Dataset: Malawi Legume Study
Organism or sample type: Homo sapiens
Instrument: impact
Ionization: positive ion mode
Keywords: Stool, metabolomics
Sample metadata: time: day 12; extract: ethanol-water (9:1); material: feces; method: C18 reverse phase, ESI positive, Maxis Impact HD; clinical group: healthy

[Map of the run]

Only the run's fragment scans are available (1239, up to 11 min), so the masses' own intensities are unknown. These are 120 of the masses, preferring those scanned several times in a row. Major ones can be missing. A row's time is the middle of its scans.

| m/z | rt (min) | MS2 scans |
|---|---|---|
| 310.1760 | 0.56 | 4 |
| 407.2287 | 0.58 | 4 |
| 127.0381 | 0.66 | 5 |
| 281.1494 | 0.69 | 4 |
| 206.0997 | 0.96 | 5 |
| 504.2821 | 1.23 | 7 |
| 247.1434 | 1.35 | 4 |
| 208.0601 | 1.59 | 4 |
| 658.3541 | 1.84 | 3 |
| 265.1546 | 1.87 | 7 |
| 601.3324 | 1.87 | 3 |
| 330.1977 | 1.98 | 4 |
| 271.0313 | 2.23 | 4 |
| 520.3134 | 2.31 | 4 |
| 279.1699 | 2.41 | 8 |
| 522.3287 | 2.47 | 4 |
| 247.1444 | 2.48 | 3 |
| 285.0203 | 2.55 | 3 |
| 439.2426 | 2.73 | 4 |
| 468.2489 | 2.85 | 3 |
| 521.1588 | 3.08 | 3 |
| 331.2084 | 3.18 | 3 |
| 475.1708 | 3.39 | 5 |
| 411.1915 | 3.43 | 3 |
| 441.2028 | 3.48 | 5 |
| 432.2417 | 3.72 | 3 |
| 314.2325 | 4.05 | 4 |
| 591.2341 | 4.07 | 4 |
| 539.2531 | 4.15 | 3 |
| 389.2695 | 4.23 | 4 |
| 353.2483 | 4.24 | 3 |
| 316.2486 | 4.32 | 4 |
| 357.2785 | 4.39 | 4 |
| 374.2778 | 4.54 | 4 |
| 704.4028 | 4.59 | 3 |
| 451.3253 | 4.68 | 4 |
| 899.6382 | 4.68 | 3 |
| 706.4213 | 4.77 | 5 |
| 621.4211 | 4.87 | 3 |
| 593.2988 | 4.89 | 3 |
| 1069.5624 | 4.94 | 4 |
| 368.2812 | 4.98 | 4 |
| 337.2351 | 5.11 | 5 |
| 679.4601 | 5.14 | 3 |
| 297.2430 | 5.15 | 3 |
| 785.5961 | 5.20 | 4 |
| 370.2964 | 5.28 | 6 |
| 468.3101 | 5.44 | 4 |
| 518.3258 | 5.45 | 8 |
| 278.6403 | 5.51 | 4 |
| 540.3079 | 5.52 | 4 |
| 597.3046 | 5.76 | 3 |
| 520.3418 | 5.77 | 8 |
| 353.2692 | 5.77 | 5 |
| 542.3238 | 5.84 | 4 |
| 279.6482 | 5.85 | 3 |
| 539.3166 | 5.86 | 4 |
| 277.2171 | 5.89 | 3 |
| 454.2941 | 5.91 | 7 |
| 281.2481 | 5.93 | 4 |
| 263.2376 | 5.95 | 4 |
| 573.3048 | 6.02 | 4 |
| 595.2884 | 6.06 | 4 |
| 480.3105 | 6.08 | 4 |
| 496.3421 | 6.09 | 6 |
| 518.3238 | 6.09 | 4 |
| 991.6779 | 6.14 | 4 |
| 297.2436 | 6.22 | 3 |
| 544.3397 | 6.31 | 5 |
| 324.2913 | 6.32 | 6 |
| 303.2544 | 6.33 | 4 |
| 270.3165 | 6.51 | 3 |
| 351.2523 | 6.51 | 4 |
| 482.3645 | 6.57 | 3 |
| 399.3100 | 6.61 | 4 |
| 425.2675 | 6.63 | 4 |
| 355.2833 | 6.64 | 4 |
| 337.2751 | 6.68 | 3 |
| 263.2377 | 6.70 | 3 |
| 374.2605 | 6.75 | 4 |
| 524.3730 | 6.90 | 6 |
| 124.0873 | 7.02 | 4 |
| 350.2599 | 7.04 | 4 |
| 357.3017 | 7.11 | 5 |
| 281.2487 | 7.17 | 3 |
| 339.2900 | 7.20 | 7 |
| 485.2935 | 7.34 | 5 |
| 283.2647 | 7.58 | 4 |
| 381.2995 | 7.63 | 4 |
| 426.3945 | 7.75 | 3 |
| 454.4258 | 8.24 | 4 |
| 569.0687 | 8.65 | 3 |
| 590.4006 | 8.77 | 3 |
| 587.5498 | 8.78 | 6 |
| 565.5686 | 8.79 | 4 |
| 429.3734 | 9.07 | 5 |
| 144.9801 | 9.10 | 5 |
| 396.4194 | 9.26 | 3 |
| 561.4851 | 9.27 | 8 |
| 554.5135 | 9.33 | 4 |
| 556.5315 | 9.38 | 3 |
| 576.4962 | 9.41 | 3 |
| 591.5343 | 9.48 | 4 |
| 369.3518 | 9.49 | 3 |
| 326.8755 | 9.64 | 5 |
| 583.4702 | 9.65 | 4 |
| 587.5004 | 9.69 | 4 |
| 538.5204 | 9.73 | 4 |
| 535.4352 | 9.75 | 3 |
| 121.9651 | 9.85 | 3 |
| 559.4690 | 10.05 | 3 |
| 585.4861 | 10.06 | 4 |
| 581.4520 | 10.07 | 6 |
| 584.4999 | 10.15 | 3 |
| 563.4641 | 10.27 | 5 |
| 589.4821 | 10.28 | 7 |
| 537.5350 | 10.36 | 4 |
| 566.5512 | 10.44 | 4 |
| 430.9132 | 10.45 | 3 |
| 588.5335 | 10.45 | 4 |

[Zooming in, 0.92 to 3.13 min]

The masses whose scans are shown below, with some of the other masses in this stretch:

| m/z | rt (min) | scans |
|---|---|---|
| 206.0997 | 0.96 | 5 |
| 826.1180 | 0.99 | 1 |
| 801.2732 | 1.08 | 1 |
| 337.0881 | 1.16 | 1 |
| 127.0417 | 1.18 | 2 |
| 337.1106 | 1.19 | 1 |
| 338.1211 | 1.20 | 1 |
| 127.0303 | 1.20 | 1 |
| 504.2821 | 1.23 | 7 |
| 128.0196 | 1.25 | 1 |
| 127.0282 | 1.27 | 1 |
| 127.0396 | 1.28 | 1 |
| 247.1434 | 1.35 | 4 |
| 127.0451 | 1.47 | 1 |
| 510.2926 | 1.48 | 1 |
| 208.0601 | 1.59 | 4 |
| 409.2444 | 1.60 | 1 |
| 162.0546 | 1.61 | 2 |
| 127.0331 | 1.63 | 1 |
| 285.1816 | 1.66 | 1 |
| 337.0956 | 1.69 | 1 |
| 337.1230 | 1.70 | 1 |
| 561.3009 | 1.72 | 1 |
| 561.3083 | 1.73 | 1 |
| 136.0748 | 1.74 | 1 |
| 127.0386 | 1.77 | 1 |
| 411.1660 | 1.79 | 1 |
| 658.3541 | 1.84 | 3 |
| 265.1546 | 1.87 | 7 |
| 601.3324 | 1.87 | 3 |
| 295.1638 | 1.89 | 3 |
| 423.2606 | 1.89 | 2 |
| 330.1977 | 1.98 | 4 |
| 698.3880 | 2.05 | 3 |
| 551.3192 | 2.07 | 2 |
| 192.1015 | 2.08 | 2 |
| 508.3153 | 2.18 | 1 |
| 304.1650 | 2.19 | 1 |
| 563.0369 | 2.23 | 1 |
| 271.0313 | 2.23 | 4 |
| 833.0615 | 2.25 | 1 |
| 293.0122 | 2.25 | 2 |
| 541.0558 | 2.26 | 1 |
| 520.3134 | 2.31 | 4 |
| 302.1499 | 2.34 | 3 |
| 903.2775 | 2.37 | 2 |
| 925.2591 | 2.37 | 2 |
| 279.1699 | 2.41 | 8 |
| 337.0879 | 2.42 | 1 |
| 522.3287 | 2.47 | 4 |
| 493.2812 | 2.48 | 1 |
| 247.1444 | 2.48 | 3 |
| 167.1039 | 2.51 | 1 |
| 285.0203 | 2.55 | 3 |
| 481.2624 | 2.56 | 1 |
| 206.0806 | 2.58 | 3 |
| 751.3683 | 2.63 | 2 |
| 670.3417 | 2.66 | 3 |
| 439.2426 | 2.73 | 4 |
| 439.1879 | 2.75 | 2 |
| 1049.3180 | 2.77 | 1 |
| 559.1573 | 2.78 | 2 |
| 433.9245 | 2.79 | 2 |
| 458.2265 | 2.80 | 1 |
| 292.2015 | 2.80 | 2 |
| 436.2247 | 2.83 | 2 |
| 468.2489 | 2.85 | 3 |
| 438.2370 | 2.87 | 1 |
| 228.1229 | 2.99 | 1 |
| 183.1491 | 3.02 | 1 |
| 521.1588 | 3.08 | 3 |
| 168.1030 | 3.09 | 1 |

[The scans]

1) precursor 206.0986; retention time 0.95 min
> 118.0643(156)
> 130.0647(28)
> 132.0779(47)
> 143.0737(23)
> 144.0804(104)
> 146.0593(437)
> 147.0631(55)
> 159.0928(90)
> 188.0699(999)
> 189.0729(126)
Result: Best ion formula, uncertain: C15H12N+. Possibly formed in the source. Much of the strong signal is not assigned to this ion.

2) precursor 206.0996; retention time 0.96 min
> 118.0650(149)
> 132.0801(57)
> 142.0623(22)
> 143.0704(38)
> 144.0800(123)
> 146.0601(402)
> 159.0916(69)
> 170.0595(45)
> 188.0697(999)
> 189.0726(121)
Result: By mass alone: 144.0800 C10H10N+, 132.0801 C9H10N+, 118.0650 C8H8N+.

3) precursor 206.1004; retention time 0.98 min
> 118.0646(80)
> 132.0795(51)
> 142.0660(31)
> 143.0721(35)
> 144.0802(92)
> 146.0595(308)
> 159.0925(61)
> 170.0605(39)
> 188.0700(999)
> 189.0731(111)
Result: By mass alone: 144.0802 C10H10N+, 118.0646 C8H8N+.

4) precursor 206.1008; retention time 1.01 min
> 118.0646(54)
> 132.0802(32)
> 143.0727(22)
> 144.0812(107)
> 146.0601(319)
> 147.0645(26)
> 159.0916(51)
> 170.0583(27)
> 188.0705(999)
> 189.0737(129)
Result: By mass alone: 144.0812 C10H10N+, 118.0646 C8H8N+.

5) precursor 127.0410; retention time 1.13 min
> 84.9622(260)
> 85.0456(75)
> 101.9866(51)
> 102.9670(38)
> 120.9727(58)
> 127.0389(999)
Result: Reads as inorganic or metal-containing ion. This scan alone may not settle the call.

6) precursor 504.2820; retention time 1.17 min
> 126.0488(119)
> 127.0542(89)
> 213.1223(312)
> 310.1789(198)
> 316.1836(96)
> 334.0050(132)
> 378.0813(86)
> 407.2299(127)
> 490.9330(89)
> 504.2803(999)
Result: Best ion formula, uncertain: C25H38N5O6+. This scan alone may not settle the call.
Chance of each structure for C25H37N5O6 [M+H]+: O=C(O)C1CCCN1C(=O)C1CCCN1C(=O)C1CCCN1C(=O)C1CCCN1C(=O)C1CCCN1: 12%; other: 88%
Assigned peaks: m/z 504.2803 C25H38N5O6+ precursor; m/z 316.1836 C14H26N3O5+; m/z 310.1789 C20H24NO2+; m/z 213.1223 C10H17N2O3+; m/z 127.0542 C10H7+

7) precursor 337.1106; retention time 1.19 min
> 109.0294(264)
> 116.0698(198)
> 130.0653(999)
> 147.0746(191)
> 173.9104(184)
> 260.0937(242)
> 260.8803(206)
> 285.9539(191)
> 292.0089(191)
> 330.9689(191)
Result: By mass alone: 147.0746 C5H11N2O3+, 130.0653 C9H8N+, 116.0698 C5H10NO2+. Possible markers: 130.0653 (indole methylene).

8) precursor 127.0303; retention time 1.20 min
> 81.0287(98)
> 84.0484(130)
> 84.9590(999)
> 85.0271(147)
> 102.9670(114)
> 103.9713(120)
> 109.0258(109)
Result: Reads as inorganic or metal-containing ion.

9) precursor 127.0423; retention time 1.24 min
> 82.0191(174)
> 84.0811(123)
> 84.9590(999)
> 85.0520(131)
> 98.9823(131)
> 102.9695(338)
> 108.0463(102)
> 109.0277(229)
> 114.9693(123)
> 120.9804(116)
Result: Reads as inorganic or metal-containing ion. This scan alone may not settle the call.

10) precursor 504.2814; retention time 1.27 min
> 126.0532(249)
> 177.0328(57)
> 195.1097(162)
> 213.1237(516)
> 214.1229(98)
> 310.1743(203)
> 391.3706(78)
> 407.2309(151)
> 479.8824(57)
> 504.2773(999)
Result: Best ion formula, uncertain: C25H38N5O6+. This scan alone may not settle the call.
Chance of each structure for C25H37N5O6 [M+H]+: O=C(O)C1CCCN1C(=O)C1CCCN1C(=O)C1CCCN1C(=O)C1CCCN1C(=O)C1CCCN1: 10%; other: 90%
Assigned peaks: m/z 504.2773 C25H38N5O6+ precursor; m/z 310.1743 C15H24N3O4+; m/z 214.1229 C14H16NO+; m/z 213.1237 C10H17N2O3+

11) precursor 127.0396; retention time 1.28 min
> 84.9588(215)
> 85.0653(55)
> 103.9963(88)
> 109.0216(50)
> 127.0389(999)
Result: Best ion formula, uncertain: C6H7O3+. This scan alone may not settle the call.

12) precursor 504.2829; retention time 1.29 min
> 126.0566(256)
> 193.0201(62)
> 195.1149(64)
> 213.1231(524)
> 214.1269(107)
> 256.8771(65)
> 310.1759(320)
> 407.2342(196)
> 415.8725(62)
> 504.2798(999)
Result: Best ion formula, uncertain: C25H38N5O6+. This scan alone may not settle the call.
Chance of each structure for C25H37N5O6 [M+H]+: O=C(O)C1CCCN1C(=O)C1CCCN1C(=O)C1CCCN1C(=O)C1CCCN1C(=O)C1CCCN1: 10%; other: 90%
Assigned peaks: m/z 504.2798 C25H38N5O6+ precursor; m/z 310.1759 C15H24N3O4+; m/z 213.1231 C10H17N2O3+; m/z 195.1149 C15H15+

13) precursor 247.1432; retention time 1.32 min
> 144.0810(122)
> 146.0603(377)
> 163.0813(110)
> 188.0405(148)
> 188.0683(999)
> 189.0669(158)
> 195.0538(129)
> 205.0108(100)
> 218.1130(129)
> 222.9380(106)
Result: Best ion formula, uncertain: C14H19N2O2+.
Assigned peaks: m/z 188.0683 C11H10NO2+; m/z 146.0603 C9H8NO+; m/z 144.0810 C10H10N+

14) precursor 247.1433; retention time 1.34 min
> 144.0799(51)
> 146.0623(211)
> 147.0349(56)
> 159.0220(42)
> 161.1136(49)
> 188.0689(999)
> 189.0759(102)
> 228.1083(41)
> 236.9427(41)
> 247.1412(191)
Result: Composition C14H19N2O2+; not identified further. This scan alone may not settle the call.
Assigned peaks: m/z 247.1412 C14H19N2O2+ precursor; m/z 188.0689 C11H10NO2+; m/z 144.0799 C10H10N+

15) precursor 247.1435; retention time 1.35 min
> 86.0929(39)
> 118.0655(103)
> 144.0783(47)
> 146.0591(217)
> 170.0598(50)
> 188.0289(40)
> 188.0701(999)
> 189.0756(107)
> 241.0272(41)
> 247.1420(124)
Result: Composition C14H19N2O2+; not identified further. This scan alone may not settle the call.
Assigned peaks: m/z 247.1420 C14H19N2O2+ precursor; m/z 188.0701 C11H10NO2+; m/z 170.0598 C11H8NO+; m/z 146.0591 C9H8NO+; m/z 118.0655 C8H8N+

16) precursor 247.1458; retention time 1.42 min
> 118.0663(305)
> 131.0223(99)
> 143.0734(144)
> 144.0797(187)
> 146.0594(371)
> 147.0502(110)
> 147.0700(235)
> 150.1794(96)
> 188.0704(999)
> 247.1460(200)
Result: Best ion formula, uncertain: C14H19N2O2+.
Assigned peaks: m/z 247.1460 C14H19N2O2+ precursor; m/z 188.0704 C11H10NO2+; m/z 146.0594 C9H8NO+; m/z 144.0797 C10H10N+

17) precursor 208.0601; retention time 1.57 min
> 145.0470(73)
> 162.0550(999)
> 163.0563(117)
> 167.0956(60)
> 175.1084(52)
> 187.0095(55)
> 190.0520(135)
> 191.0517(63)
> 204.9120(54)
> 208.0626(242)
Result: C10H10NO4+; most likely C10H9NO4 as [M+H]+. No structure assigned. This scan alone may not settle the call.
Chance of each structure for C10H9NO4 [M+H]+: 2-(6-hydroxy-2-oxo-1,3-dihydroindol-3-yl)acetic acid, O=C(O)CC1C(=O)Nc2cc(O)ccc21: 15%; 2-(5-hydroxy-2-oxo-1,3-dihydroindol-3-yl)acetic acid, O=C(O)CC1C(=O)Nc2ccc(O)cc21 (in silico): 6%; other: 79%
Assigned peaks: m/z 162.0550 C9H8NO2+

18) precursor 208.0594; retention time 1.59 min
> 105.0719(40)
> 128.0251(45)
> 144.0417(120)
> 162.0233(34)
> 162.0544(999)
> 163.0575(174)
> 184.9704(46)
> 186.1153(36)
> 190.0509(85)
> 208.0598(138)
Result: C10H10NO4+; most likely C10H9NO4 as [M+H]+. No structure assigned. This scan alone may not settle the call.
Assigned peaks: m/z 208.0598 C10H10NO4+ precursor; m/z 162.0544 C9H8NO2+

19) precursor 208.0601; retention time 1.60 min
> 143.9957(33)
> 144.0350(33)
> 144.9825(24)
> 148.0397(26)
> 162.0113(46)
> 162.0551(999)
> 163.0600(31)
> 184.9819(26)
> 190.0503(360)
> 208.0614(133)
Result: C10H10NO4+; most likely C10H9NO4 as [M+H]+. No structure assigned. This scan alone may not settle the call.
Assigned peaks: m/z 208.0614 C10H10NO4+ precursor; m/z 190.0503 C10H8NO3+; m/z 162.0551 C9H8NO2+

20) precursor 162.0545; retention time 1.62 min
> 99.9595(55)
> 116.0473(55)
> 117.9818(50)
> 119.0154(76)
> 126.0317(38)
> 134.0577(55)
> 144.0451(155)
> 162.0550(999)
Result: Composition C9H8NO2+; not identified further. This scan alone may not settle the call.

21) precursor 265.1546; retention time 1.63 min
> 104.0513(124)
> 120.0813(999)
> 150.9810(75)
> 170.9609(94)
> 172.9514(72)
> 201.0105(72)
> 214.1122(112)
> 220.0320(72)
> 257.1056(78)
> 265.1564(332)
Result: [M+H]+ of C14H20N2O3; probably Phenylalanylvaline, CC(C)C(NC(=O)C(N)Cc1ccccc1)C(=O)O or a near isomer. Class: Carboxylic acids and derivatives. This scan alone may not settle the call.
Assigned peaks: m/z 265.1564 C14H21N2O3+ precursor; m/z 120.0813 C8H10N+

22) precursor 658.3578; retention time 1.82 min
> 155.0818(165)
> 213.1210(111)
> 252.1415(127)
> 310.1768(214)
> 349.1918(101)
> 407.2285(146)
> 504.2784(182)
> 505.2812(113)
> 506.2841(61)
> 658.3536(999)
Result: C32H48N7O8+; most likely C32H47N7O8 as [M+H]+. No structure assigned. Class: Polypeptides. This scan alone may not settle the call.
Chance of each structure for C32H47N7O8 [M+H]+: NCC(=O)N1CCCC1C(=O)N1CCCC1C(=O)N1CCCC1C(=O)N1CCCC1C(=O)N1CCCC1C(=O)N1CCCC1C(=O)O (in silico): 16%; other: 84%
Assigned peaks: m/z 658.3536 C32H48N7O8+ precursor; m/z 155.0818 C7H11N2O2+

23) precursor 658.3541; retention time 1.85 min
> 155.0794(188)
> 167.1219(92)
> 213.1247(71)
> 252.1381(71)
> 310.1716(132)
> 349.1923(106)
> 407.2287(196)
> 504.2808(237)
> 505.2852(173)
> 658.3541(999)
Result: C32H48N7O8+; most likely C32H47N7O8 as [M+H]+. No structure assigned. Class: Polypeptides. This scan alone may not settle the call.
Chance of each structure for C32H47N7O8 [M+H]+: NCC(=O)N1CCCC1C(=O)N1CCCC1C(=O)N1CCCC1C(=O)N1CCCC1C(=O)N1CCCC1C(=O)N1CCCC1C(=O)O (in silico): 16%; other: 84%
Assigned peaks: m/z 658.3541 C32H48N7O8+ precursor; m/z 505.2852 C27H41N2O7+; m/z 310.1716 C10H24N5O6+; m/z 252.1381 C17H18NO+

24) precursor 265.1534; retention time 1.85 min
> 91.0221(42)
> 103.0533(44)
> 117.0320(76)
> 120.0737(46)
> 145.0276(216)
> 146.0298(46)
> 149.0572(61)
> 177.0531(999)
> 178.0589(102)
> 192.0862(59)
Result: Likely Feruloylputrescine, COc1cc(C=CC(=O)NCCCCN)ccc1O (C14H20N2O3, [M+H]+). Class: Cinnamic acids and derivatives. This scan alone may not settle the call.
Chance of each structure for C14H20N2O3 [M+H]+: Feruloylputrescine, COc1cc(C=CC(=O)NCCCCN)ccc1O: 74%; other: 26%
Assigned peaks: m/z 177.0531 C10H9O3+ feruloyl acylium; m/z 145.0276 C9H5O2+; m/z 117.0320 C8H5O+; m/z 103.0533 C8H7+

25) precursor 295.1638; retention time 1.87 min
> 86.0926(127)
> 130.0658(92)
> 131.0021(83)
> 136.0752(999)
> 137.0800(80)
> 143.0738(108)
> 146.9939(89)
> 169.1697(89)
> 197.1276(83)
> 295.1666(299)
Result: C15H23N2O4+; most likely C15H22N2O4 as [M+H]+. No structure assigned. Class: Carboxylic acids and derivatives. This scan alone may not settle the call.
Chance of each structure for C15H22N2O4 [M+H]+: CCCCC(NC(=O)C(N)Cc1ccc(O)cc1)C(=O)O: 13%; H-Tyr-Leu-OH, CC(C)CC(NC(=O)C(N)Cc1ccc(O)cc1)C(=O)O: 6%; H-Tyr-Ile-OH, CCC(C)C(NC(=O)C(N)Cc1ccc(O)cc1)C(=O)O: 5%; other: 76%
Assigned peaks: m/z 295.1666 C15H23N2O4+ precursor; m/z 197.1276 C10H17N2O2+; m/z 136.0752 C8H10NO+; m/z 130.0658 C9H8N+

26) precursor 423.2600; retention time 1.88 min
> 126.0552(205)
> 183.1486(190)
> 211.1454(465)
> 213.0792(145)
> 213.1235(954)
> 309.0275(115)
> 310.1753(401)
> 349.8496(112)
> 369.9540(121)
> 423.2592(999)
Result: Best ion formula, uncertain: C21H35N4O5+.
Chance of each structure for C21H34N4O5 [M+H]+: CCC(C)C(N)C(=O)N1CCCC1C(=O)N1CCCC1C(=O)N1CCCC1C(=O)O (in silico): 6%; CC(C)CC(N)C(=O)N1CCCC1C(=O)N1CCCC1C(=O)N1CCCC1C(=O)O (in silico): 4%; other: 90%
Assigned peaks: m/z 423.2592 C21H35N4O5+ precursor; m/z 310.1753 C15H24N3O4+; m/z 213.1235 C10H17N2O3+; m/z 183.1486 C10H19N2O+; m/z 126.0552 C6H8NO2+

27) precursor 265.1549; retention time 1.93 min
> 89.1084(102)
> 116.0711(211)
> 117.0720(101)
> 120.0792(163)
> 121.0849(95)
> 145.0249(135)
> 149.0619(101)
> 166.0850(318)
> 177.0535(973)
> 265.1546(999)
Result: [M+H]+ of C14H20N2O3; probably Feruloylputrescine, COc1cc(C=CC(=O)NCCCCN)ccc1O or a near isomer. Class: Cinnamic acids and derivatives.
Chance of each structure for C14H20N2O3 [M+H]+: Feruloylputrescine, COc1cc(C=CC(=O)NCCCCN)ccc1O: 45%; COc1ccc(C=CC(=O)NCCCCN)cc1O: 25%; other: 30%
Assigned peaks: m/z 265.1546 C14H21N2O3+ precursor; m/z 177.0535 C10H9O3+; m/z 166.0850 C9H12NO2+; m/z 121.0849 C5H13O3+; m/z 120.0792 C8H10N+; m/z 116.0711 C5H10NO2+

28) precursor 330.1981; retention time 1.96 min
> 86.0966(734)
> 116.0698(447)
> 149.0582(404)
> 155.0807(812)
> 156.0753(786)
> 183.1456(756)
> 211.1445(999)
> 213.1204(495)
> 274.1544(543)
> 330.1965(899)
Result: By mass alone: 116.0698 C5H10NO2+, 86.0966 C5H12N+. Possible markers: 86.0966 (leucine or isoleucine immonium).

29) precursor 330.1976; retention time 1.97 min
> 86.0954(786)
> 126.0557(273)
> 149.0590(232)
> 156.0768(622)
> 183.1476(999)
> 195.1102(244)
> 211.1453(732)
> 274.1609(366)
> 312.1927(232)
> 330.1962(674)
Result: By mass alone: 126.0557 C6H8NO2+, 86.0954 C5H12N+. Possible markers: 86.0954 (leucine or isoleucine immonium).

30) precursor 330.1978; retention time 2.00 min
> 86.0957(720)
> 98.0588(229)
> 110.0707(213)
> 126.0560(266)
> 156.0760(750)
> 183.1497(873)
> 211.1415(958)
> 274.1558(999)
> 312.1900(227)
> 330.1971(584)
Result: By mass alone: 86.0957 C5H12N+. Possible markers: 86.0957 (leucine or isoleucine immonium).

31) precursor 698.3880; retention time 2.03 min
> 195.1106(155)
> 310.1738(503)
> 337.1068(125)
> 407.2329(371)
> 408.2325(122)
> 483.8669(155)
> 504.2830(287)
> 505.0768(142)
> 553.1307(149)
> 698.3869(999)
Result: Tentative formulas, best first: C46H52NO5+ 0.11.

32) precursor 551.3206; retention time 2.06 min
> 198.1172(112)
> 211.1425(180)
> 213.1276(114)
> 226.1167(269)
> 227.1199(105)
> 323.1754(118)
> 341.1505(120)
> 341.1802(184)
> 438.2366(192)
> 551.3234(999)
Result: Unassigned.

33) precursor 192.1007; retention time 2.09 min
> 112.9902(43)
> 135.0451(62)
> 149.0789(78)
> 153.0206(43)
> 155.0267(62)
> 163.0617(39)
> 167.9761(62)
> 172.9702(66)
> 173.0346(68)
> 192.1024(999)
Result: Best ion formula, uncertain: C11H14NO2+. This scan alone may not settle the call.

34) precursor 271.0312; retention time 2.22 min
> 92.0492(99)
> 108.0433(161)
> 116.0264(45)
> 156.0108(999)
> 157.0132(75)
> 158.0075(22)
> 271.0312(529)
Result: Putatively sulfamethizole (C9H10N4O2S2, [M+H]+): Cc1nnc(NS(=O)(=O)c2ccc(N)cc2)s1. Class: Benzenoids / Benzene and substituted derivatives.
Assigned peaks: m/z 271.0312 C9H11N4O2S2+ precursor; m/z 158.0075 C6H8NS2+; m/z 156.0108 C6H6NO2S+; m/z 116.0264 C3H6N3S+; m/z 108.0433 C6H6NO+; m/z 92.0492 C6H6N+

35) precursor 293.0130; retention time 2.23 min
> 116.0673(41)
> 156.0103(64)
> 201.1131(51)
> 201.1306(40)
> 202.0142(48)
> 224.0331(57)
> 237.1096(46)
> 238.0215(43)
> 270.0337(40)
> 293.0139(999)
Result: Comes out with scan 34, and together they fit one molecule, C9H10N4O2S2, as [M+H]+ there and [M+Na]+ here. So this ion is probably C9H10N4NaO2S2+.

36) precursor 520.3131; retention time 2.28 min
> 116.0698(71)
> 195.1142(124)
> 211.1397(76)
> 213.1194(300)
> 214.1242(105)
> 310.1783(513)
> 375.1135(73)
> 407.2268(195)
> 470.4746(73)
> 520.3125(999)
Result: C26H42N5O6+; most likely C26H41N5O6 as [M+H]+. No structure assigned. Class: Polypeptides. This scan alone may not settle the call.
Chance of each structure for C26H41N5O6 [M+H]+: CCC(C)C(N)C(=O)N1CCCC1C(=O)N1CCCC1C(=O)N1CCCC1C(=O)N1CCCC1C(=O)O (in silico): 11%; CC(C)CC(N)C(=O)N1CCCC1C(=O)N1CCCC1C(=O)N1CCCC1C(=O)N1CCCC1C(=O)O (in silico): 7%; other: 82%
Assigned peaks: m/z 520.3125 C26H42N5O6+ precursor; m/z 407.2268 C20H31N4O5+; m/z 310.1783 C20H24NO2+; m/z 213.1194 C5H17N4O5+; m/z 211.1397 C6H19N4O4+; m/z 116.0698 C5H10NO2+

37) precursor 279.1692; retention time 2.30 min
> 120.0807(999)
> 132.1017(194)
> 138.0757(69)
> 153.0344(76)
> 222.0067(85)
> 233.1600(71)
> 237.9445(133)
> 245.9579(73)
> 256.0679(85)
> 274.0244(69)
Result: C15H23N2O3+; most likely C15H22N2O3 as [M+H]+. No structure assigned. This scan alone may not settle the call.
Assigned peaks: m/z 132.1017 C6H14NO2+; m/z 120.0807 C8H10N+

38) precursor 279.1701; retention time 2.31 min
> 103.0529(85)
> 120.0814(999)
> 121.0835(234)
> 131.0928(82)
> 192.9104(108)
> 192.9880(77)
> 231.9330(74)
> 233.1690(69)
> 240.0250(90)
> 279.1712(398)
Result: Tentatively Phenylalanylisoleucine, CCC(C)C(NC(=O)C(N)Cc1ccccc1)C(=O)O or a related isomer (C15H22N2O3, [M+H]+). Class: Carboxylic acids and derivatives.
Assigned peaks: m/z 279.1712 C15H23N2O3+ precursor; m/z 120.0814 C8H10N+; m/z 103.0529 C8H7+

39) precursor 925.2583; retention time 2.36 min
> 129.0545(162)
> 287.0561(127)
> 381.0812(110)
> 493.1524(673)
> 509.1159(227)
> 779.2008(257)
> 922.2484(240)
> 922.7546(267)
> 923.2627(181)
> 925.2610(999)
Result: C39H50NaO24+; most likely C39H50O24 as [M+Na]+. No structure assigned.
Chance of each structure for C39H50O24 [M+Na]+: CC1OC(Oc2c(-c3ccc(O)cc3)oc3cc(OC4OC(C)C(O)C(O)C4OC4OC(CO)C(O)C(O)C4OC4OC(CO)C(O)C(O)C4O)cc(O)c3c2=O)C(O)C(O)C1O: 7%; CC1OC(OCC2OC(Oc3c(-c4ccc(O)cc4)oc4cc(O)c(O)cc4c3=O)C(OC3OC(C)C(O)C(OC4OC(CO)C(O)C(O)C4O)C3O)C(O)C2O)C(O)C(O)C1O: 4%; CC1OC(Oc2cc(O)c3c(=O)c(OC4OC(C)C(OC5OC(CO)C(O)C(O)C5O)C(O)C4O)c(-c4ccc(O)cc4)oc3c2)C(O)C(O)C1OC1OC(CO)C(O)C(O)C1O: 4%; other: 85%
Assigned peaks: m/z 925.2610 C39H50NaO24+ precursor; m/z 509.1159 C19H25O16+; m/z 381.0812 C17H17O10+; m/z 287.0561 C15H11O6+; m/z 129.0545 C6H9O3+

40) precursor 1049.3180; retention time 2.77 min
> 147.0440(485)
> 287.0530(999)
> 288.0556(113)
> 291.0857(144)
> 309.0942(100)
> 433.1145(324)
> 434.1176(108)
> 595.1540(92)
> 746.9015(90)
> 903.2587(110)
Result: C48H57O26+; most likely C48H56O26 as [M+H]+. No structure assigned. Class: Flavonoids.
Chance of each structure for C48H56O26 [M+H]+: CC1OC(Oc2cc(O)c3c(=O)c(OC4OC(COC5OC(COC(=O)C=Cc6ccc(O)cc6)C(O)C(O)C5O)C(O)C(O)C4OC4OC(C)C(O)C(O)C4O)c(-c4ccc(O)cc4)oc3c2)C(O)C(O)C1O (in silico): 7%; CC1OC(OCC2OC(Oc3c(-c4ccc(O)cc4)oc4cc(OC5OC(C)C(O)C(O)C5O)cc(O)c4c3=O)C(OC3OC(COC(=O)C=Cc4ccc(O)cc4)C(O)C(O)C3O)C(O)C2O)C(O)C(O)C1O (in silico): 6%; CC1OC(Oc2cc(O)c3c(=O)c(OC4OC(COC5OC(C)C(OC(=O)C=Cc6ccc(O)cc6)C(OC6OC(CO)C(O)C(O)C6O)C5O)C(O)C(O)C4O)c(-c4ccc(O)cc4)oc3c2)C(O)C(O)C1O: 3%; other: 84%
Assigned peaks: m/z 903.2587 C42H47O22+; m/z 309.0942 C15H17O7+; m/z 291.0857 C15H15O6+; m/z 287.0530 C15H11O6+; m/z 147.0440 C9H7O2+

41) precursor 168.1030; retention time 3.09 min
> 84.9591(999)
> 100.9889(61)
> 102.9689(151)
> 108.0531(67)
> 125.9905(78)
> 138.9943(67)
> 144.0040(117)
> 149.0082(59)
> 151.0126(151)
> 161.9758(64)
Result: Best ion formula, uncertain: C9H14NO2+. This scan alone may not settle the call. Much of the strong signal is not assigned to this ion.

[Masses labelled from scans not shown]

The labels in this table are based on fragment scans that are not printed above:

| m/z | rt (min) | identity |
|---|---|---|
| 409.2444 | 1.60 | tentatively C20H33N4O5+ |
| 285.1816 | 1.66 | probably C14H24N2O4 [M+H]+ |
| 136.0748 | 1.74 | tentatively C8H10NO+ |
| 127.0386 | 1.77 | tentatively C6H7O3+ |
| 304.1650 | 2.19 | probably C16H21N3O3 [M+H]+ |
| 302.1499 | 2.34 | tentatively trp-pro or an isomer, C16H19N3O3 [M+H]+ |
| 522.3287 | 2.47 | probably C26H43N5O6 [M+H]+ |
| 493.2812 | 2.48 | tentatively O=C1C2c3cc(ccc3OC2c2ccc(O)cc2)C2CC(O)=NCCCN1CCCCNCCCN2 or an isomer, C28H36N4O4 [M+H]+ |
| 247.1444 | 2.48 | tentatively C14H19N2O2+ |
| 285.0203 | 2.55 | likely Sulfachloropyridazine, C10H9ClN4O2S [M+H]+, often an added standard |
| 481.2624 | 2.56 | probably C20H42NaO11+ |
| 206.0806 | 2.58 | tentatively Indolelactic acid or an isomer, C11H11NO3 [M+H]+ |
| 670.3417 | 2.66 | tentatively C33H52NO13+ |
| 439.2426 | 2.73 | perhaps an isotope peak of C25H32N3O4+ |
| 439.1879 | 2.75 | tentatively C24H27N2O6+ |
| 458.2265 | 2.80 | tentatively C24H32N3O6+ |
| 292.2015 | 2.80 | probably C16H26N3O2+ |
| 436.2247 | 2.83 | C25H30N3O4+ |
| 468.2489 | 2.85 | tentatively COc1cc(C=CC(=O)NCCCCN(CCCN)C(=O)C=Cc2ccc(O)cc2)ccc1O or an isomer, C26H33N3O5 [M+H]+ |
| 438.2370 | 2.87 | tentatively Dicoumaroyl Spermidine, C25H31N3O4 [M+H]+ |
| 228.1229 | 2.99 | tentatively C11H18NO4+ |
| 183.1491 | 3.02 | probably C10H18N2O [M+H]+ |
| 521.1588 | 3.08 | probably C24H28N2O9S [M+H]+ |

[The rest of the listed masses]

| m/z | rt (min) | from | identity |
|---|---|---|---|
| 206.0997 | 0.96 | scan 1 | tentatively C15H12N+ (the spectrum may be mixed) |
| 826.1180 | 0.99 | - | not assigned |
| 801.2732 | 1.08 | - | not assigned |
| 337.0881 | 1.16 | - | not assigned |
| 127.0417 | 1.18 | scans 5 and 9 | probably an inorganic or metal-containing ion |
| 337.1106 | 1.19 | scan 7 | not assigned |
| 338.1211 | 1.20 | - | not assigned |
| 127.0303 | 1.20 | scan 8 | probably an inorganic or metal-containing ion |
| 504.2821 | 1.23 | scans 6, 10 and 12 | tentatively C25H38N5O6+ |
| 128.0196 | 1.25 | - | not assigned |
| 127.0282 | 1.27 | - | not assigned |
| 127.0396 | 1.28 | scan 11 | tentatively C6H7O3+ |
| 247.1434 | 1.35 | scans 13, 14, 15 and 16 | tentatively C14H19N2O2+ |
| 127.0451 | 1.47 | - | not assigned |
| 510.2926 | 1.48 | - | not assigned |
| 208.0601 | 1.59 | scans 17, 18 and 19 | probably C10H9NO4 [M+H]+ |
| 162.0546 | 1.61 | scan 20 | probably C9H8NO2+ |
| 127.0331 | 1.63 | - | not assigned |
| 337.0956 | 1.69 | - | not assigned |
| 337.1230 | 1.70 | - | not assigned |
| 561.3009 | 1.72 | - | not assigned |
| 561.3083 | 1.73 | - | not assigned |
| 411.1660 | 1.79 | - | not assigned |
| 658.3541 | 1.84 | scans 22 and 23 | probably C32H47N7O8 [M+H]+ |
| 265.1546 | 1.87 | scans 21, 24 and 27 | likely Phenylalanylvaline or an isomer, C14H20N2O3 [M+H]+ |
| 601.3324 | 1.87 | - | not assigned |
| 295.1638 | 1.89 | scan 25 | probably C15H22N2O4 [M+H]+ |
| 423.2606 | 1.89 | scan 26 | tentatively C21H35N4O5+ |
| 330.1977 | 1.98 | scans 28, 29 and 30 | not assigned |
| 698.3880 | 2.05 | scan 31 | not assigned |
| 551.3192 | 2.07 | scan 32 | not assigned |
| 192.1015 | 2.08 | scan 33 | tentatively C11H14NO2+ |
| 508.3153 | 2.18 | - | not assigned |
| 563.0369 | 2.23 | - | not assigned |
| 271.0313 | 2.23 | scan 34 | putatively sulfamethizole, C9H10N4O2S2 [M+H]+, often an added standard |
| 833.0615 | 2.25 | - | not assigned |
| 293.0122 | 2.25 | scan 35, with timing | probably [M+Na]+ of the molecule that gives 271.0313 (putatively sulfamethizole), often an added standard |
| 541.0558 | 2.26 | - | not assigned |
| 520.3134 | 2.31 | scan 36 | probably C26H41N5O6 [M+H]+ |
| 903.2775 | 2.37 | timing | probably [M+H]+ of the molecule that gives 925.2591 (C39H50O24) |
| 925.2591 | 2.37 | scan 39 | probably C39H50O24 [M+Na]+ |
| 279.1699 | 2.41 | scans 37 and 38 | tentatively Phenylalanylisoleucine or an isomer, C15H22N2O3 [M+H]+ |
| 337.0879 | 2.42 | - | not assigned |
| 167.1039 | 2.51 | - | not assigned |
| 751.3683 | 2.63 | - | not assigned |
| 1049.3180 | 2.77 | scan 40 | probably C48H56O26 [M+H]+ |
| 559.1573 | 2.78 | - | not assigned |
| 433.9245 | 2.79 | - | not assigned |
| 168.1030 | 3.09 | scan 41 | tentatively C9H14NO2+ (the spectrum may be mixed) |

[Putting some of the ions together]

- At 2.23 min, 2 masses probably come from one molecule, putatively sulfamethizole (C9H10N4O2S2), often an added standard: 271.0313 [M+H]+ and 293.0122 [M+Na]+.
- At 2.37 min, 2 masses probably come from one molecule, C39H50O24: 925.2591 [M+Na]+ and 903.2775 [M+H]+.